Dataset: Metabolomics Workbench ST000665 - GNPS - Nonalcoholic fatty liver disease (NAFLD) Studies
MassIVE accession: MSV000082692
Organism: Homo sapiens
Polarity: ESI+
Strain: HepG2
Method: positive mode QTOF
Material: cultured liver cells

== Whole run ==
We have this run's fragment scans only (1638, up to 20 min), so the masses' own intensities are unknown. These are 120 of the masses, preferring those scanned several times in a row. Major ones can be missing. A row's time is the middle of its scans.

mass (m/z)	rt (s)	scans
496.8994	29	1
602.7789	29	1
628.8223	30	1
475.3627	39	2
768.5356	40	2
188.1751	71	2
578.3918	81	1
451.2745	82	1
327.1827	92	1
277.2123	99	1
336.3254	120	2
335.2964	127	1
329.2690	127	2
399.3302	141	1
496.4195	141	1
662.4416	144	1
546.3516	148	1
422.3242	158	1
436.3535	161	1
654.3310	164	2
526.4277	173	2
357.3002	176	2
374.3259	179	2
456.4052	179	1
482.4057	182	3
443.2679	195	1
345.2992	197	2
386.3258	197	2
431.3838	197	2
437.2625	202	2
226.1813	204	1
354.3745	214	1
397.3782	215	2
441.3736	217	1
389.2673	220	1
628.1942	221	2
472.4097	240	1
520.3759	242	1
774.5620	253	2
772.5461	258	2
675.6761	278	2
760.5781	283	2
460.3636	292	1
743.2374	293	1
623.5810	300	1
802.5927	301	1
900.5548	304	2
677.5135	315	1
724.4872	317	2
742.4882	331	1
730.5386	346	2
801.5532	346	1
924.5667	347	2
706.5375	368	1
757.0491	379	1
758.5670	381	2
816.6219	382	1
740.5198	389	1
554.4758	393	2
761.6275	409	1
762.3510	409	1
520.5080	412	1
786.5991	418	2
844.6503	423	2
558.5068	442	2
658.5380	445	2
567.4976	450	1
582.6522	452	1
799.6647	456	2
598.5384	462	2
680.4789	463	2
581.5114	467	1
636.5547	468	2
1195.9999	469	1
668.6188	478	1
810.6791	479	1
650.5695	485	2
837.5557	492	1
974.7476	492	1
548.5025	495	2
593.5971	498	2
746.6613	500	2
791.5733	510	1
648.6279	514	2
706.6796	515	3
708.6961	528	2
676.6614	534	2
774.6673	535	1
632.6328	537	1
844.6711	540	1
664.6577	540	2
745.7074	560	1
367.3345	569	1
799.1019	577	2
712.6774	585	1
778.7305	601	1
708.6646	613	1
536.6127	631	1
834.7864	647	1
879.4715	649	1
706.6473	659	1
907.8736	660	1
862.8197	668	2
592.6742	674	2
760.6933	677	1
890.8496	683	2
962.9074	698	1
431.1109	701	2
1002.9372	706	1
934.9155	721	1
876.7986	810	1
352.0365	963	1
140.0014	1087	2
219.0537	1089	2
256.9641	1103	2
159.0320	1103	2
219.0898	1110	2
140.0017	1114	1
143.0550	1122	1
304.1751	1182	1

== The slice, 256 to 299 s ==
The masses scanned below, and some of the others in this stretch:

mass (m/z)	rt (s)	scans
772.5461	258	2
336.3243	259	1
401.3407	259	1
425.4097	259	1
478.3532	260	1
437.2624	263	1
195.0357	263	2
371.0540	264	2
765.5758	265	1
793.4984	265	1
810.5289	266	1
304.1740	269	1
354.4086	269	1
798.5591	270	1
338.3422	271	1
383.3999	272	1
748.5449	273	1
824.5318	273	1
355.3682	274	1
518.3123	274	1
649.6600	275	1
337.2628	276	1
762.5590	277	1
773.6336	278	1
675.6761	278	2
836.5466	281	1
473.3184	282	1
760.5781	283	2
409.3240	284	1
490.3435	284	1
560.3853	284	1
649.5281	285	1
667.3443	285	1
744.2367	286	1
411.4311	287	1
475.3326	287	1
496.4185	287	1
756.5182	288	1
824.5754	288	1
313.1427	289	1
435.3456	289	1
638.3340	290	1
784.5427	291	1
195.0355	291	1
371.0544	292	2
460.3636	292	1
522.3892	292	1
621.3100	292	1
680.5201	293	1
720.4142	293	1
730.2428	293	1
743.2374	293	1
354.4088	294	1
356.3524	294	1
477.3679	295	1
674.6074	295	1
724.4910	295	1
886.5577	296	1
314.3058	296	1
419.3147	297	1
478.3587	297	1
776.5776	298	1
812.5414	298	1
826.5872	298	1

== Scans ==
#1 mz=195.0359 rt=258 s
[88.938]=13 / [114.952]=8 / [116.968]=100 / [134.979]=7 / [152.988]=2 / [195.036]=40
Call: Likely inorganic or metal-containing ion. Estimated probability 0.80.

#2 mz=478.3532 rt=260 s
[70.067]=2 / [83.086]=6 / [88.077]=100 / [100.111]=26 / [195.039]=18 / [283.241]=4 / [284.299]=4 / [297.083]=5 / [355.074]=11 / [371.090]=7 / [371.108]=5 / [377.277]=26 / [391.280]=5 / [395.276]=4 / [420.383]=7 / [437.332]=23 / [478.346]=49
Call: Low-mass fragments fit 88.077 C4H10NO+, 83.086 C6H11+.

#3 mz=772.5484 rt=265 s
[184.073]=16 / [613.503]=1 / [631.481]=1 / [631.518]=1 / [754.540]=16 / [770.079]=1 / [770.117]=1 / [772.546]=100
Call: A weak lead: PC 34:3;O, C42H78NO9P, [M+H]+. This ion alone may not settle the call. Estimated probability 0.65.
Annotated peaks:
  772.546 C42H79NO9P+ precursor
  754.540 C42H77NO8P+
  184.073 C5H15NO4P+

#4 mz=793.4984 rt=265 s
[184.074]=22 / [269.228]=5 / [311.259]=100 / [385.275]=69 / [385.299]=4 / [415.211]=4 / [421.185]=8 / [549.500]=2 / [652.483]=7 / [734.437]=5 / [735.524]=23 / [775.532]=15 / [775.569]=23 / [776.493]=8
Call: The ion is C44H74O10P+. Estimated probability 0.98.
Annotated peaks:
  385.275 C25H37O3+
  311.259 C19H35O3+
  269.228 C20H29+

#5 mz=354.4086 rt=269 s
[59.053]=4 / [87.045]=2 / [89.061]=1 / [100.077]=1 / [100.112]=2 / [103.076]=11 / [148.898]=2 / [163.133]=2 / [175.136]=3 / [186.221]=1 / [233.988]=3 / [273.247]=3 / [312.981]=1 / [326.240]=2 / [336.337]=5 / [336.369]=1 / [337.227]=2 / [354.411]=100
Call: Ion formula probably C24H52N+.

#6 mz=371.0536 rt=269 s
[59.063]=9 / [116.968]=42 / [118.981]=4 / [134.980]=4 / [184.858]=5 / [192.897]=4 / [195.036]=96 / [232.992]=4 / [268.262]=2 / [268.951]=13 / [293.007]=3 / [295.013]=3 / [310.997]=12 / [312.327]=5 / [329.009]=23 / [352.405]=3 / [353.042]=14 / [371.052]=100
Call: Likely metal adduct ion. Estimated probability 0.78.

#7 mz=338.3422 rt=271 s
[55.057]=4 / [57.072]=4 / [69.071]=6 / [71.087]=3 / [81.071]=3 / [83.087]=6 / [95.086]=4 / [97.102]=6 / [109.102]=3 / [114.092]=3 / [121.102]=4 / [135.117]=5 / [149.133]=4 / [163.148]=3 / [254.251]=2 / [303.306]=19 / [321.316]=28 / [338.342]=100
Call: The ion is C22H44NO+. Estimated probability 1.00. Likely class: Fatty Acyls.
Annotated peaks:
  338.342 C22H44NO+ precursor
  321.316 C22H41O+
  303.306 C22H39+
  163.148 C12H19+
  149.133 C11H17+
  135.117 C10H15+
  121.102 C9H13+
  114.092 C6H12NO+
  109.102 C8H13+
  97.102 C7H13+
  95.086 C7H11+
  83.087 C6H11+
  81.071 C6H9+

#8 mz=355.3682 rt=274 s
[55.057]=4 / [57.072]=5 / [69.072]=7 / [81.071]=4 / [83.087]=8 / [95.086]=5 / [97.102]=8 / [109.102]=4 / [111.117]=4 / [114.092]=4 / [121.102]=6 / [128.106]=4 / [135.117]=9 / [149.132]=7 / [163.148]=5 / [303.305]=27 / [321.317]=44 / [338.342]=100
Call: Ion formula probably C22H47N2O+. Estimated probability 0.81.
Annotated peaks:
  338.342 C22H44NO+
  163.148 C12H19+
  149.132 C11H17+
  135.117 C10H15+
  121.102 C9H13+
  111.117 C8H15+
  97.102 C7H13+
  95.086 C7H11+
  83.087 C6H11+
  81.071 C6H9+

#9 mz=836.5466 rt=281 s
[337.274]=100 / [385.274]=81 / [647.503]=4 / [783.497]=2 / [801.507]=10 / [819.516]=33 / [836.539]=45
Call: Ion formula probably C46H79NO10P+.
Annotated peaks:
  836.539 C46H79NO10P+ precursor
  819.516 C46H76O10P+
  801.507 C46H74O9P+
  337.274 C21H37O3+

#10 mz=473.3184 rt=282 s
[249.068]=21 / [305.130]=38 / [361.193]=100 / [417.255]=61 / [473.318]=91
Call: C29H46O3P+; most likely C29H45O3P as [M+H]+. No structure assigned. Estimated probability 0.92. Likely class: Benzene and substituted derivatives.
Annotated peaks:
  473.318 C29H46O3P+ precursor
  417.255 C25H38O3P+
  361.193 C21H30O3P+
  305.130 C17H22O3P+
  249.068 C13H14O3P+
Candidates for C29H45O3P [M+H]+, with the chance of each:
  25% CC(C)(C)c1ccc(OP(C)(=O)Oc2ccc(C(C)(C)C)cc2C(C)(C)C)c(C(C)(C)C)c1
  14% bis(2,4-ditert-butylphenyl) methyl phosphite, COP(Oc1ccc(C(C)(C)C)cc1C(C)(C)C)Oc1ccc(C(C)(C)C)cc1C(C)(C)C
  11% Cc1cc(C(C)(C)C)c(OP(O)Oc2ccc(C(C)(C)C)cc2C(C)(C)C)c(C(C)(C)C)c1
  50% not listed

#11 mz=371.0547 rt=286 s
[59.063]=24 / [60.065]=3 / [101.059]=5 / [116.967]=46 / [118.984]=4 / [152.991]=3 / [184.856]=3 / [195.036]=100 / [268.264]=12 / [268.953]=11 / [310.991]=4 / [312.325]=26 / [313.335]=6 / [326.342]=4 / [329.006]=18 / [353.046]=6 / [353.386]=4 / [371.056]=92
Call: Likely metal adduct ion. Estimated probability 0.78.

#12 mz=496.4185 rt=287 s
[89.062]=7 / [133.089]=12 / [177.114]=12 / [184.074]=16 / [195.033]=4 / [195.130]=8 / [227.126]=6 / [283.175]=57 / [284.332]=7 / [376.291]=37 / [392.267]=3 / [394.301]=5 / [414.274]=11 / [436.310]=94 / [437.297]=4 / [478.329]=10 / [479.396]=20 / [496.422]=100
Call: Ion formula probably C26H58NO7+. The call may need more than this one scan.

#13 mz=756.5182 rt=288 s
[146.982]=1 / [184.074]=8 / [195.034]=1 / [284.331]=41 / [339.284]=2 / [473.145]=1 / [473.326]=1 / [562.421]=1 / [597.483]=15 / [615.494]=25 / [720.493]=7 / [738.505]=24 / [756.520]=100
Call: The ion is C41H75NO9P+. Estimated probability 0.92. Likely class: Glycerophospholipids.
Annotated peaks:
  756.520 C41H75NO9P+ precursor
  738.505 C41H73NO8P+
  720.493 C41H71NO7P+
  615.494 C39H68O3P+
  284.331 C19H42N+
  184.074 C5H15NO4P+

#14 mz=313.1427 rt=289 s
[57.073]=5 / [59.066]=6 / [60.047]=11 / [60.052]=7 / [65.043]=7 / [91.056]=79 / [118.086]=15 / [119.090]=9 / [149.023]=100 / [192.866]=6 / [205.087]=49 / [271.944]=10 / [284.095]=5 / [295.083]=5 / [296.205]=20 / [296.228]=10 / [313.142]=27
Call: [M+H]+ of C19H20O4; a weak lead is Benzyl butyl phthalate, CCCCOC(=O)c1ccccc1C(=O)OCc1ccccc1 or something close to it. The call may need more than this one scan. Estimated probability 0.54.
Annotated peaks:
  313.142 C19H21O4+ precursor
  205.087 C12H13O3+
  149.023 C8H5O3+

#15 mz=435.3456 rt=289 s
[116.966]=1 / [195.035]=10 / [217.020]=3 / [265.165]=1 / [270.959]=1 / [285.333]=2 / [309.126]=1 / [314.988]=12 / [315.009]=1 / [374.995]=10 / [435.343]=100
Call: Ion formula probably C25H48NaO4+. This ion alone may not settle the call.

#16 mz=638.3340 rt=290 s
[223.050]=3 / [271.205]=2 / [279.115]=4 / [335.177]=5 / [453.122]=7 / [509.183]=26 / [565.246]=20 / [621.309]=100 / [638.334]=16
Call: Ion formula probably C33H54NO7P2+. Estimated probability 0.59.
Annotated peaks:
  638.334 C33H54NO7P2+ precursor
  621.309 C33H51O7P2+
  565.246 C29H43O7P2+
  509.183 C25H35O7P2+
  453.122 C21H27O7P2+
Candidates for C33H50O7P2 [M+NH4]+, with the chance of each:
  39% CC(C)(C)c1ccc(OP2OCC3(CO2)COP(=O)(Oc2ccc(C(C)(C)C)cc2C(C)(C)C)OC3)c(C(C)(C)C)c1
  61% not listed

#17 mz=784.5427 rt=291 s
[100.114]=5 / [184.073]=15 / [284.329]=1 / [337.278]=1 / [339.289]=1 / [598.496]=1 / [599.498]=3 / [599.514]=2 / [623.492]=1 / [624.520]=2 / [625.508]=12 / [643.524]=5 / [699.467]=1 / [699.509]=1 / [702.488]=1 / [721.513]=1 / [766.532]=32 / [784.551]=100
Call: Precursor loses H2O to 766.532, C2H8NO4P to 643.524.

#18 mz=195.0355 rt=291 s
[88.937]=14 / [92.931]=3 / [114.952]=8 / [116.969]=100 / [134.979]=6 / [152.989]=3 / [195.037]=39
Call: Likely inorganic or metal-containing ion. Estimated probability 0.80.

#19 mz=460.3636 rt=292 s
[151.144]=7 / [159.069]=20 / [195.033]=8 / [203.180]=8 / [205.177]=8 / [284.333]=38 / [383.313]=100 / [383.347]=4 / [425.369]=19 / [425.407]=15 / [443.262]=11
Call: Ion formula probably C25H50NO6+. A better scan would help confirm this.

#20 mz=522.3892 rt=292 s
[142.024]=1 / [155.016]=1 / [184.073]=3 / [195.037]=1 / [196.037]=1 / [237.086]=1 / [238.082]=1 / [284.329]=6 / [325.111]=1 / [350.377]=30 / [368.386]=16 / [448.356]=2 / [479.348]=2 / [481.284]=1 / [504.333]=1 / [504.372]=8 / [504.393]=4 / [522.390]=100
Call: A weak lead: LPE O-22:1, C27H56NO6P, [M+H]+. A better scan would help confirm this. Estimated probability 0.81.
Annotated peaks:
  522.390 C27H57NO6P+ precursor
  479.348 C25H52O6P+
  448.356 C24H51NO4P+
  368.386 C24H50NO+
  350.377 C24H48N+
  184.073 C5H15NO4P+

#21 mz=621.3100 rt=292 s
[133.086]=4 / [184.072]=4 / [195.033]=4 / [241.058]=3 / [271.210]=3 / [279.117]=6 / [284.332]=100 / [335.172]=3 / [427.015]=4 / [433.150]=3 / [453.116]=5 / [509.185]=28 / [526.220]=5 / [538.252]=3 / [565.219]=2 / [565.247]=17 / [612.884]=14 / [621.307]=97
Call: Ion formula probably C33H51O7P2+. A better scan would help confirm this.

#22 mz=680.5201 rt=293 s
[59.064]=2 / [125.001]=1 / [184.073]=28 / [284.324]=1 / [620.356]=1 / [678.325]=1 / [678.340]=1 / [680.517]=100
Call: Ranked ion formulas (unconfirmed): C36H75NO8P+, score 0.29.

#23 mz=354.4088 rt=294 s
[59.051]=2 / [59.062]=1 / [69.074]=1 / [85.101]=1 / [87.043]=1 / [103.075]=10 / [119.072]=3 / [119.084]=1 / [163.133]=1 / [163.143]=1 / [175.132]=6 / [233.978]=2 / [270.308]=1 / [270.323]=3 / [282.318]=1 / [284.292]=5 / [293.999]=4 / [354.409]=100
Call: Ion formula probably C24H52N+. A better scan would help confirm this.

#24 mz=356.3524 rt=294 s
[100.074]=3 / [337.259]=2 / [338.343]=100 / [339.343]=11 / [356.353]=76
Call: The ion is C22H46NO2+. Estimated probability 1.00.
Annotated peaks:
  356.353 C22H46NO2+ precursor
  338.343 C22H44NO+
Candidates for C22H45NO2 [M+H]+, with the chance of each:
  11% N-butyl-12-hydroxyoctadecanamide, CCCCCCC(O)CCCCCCCCCCC(=O)NCCCC
  4% 6-(hexadecylamino)hexanoic acid, CCCCCCCCCCCCCCCCNCCCCCC(=O)O
  85% not listed

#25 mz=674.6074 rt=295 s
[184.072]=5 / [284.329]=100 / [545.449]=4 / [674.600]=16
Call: Ranked ion formulas (unconfirmed): C43H80NO4+, score 0.61.

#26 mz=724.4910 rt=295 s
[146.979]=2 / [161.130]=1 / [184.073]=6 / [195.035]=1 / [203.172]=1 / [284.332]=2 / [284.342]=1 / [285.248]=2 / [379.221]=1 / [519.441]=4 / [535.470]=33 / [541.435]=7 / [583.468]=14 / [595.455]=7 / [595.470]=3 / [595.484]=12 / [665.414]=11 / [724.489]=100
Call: Ion formula probably C40H71NO8P+. Estimated probability 0.73.
Annotated peaks:
  724.489 C40H71NO8P+ precursor
  665.414 C37H62O8P+
  595.484 C36H68O4P+
  535.470 C34H63O4+
  519.441 C33H59O4+
  284.332 C19H42N+
  184.073 C5H15NO4P+

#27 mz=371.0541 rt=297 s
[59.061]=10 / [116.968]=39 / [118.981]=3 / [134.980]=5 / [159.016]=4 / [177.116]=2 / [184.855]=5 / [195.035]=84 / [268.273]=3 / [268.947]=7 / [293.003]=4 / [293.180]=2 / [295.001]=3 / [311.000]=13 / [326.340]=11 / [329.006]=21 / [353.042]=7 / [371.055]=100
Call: Likely metal adduct ion. Estimated probability 0.78.

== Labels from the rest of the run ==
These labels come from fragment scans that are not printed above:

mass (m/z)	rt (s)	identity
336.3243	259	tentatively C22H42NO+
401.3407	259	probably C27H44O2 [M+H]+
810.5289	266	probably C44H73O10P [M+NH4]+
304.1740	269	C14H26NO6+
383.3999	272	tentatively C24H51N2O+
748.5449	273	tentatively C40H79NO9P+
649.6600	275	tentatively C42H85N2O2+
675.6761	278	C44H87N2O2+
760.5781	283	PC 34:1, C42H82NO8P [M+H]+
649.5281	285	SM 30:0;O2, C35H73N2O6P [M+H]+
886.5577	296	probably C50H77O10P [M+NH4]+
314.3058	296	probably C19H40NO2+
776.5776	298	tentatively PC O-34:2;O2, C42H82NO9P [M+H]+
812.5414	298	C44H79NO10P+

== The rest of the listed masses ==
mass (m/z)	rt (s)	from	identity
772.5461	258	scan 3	tentatively PC 34:3;O, C42H78NO9P [M+H]+
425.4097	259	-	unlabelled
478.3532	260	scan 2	unlabelled
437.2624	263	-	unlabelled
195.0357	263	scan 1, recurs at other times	probably an inorganic or metal-containing ion (perhaps background, or a peak's tail)
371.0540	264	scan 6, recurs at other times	probably a metal adduct ion (perhaps background, or a peak's tail)
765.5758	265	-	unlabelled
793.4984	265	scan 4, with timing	probably [M+H]+ of the molecule that gives 810.5289 (C44H73O10P)
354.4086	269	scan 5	tentatively C24H52N+
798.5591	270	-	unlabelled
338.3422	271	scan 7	C22H44NO+
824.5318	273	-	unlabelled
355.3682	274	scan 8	tentatively C22H47N2O+
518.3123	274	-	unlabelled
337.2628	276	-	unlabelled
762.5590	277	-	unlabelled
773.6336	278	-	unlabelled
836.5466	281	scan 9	tentatively C46H79NO10P+
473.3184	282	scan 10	probably C29H45O3P [M+H]+
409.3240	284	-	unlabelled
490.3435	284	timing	probably [M+NH4]+ of the molecule that gives 473.3184 (C29H45O3P)
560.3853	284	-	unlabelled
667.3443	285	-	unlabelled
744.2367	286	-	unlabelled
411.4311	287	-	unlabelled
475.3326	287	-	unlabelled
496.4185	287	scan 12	tentatively C26H58NO7+
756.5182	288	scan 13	C41H75NO9P+
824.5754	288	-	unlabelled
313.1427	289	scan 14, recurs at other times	tentatively Benzyl butyl phthalate or an isomer, C19H20O4 [M+H]+, usually a lab contaminant (perhaps background, or a peak's tail)
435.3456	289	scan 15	tentatively C25H48NaO4+
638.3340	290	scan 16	tentatively C33H54NO7P2+
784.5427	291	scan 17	unlabelled
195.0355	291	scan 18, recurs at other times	probably an inorganic or metal-containing ion (perhaps background, or a peak's tail)
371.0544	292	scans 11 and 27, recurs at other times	probably a metal adduct ion (perhaps background, or a peak's tail)
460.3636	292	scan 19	tentatively C25H50NO6+
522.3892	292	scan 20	tentatively LPE O-22:1, C27H56NO6P [M+H]+
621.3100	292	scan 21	tentatively C33H51O7P2+
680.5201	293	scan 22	unlabelled
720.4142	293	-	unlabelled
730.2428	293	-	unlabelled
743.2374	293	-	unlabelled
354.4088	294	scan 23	tentatively C24H52N+
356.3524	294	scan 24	C22H46NO2+
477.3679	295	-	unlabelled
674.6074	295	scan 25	unlabelled
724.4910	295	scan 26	tentatively C40H71NO8P+
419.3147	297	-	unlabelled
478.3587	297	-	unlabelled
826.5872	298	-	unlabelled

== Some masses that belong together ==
- At 266 s, 2 masses probably come from one molecule, C44H73O10P: 810.5289 [M+NH4]+ and 793.4984 [M+H]+.
- At 282 s, 2 masses probably come from one molecule, C29H45O3P: 473.3184 [M+H]+ and 490.3435 [M+NH4]+.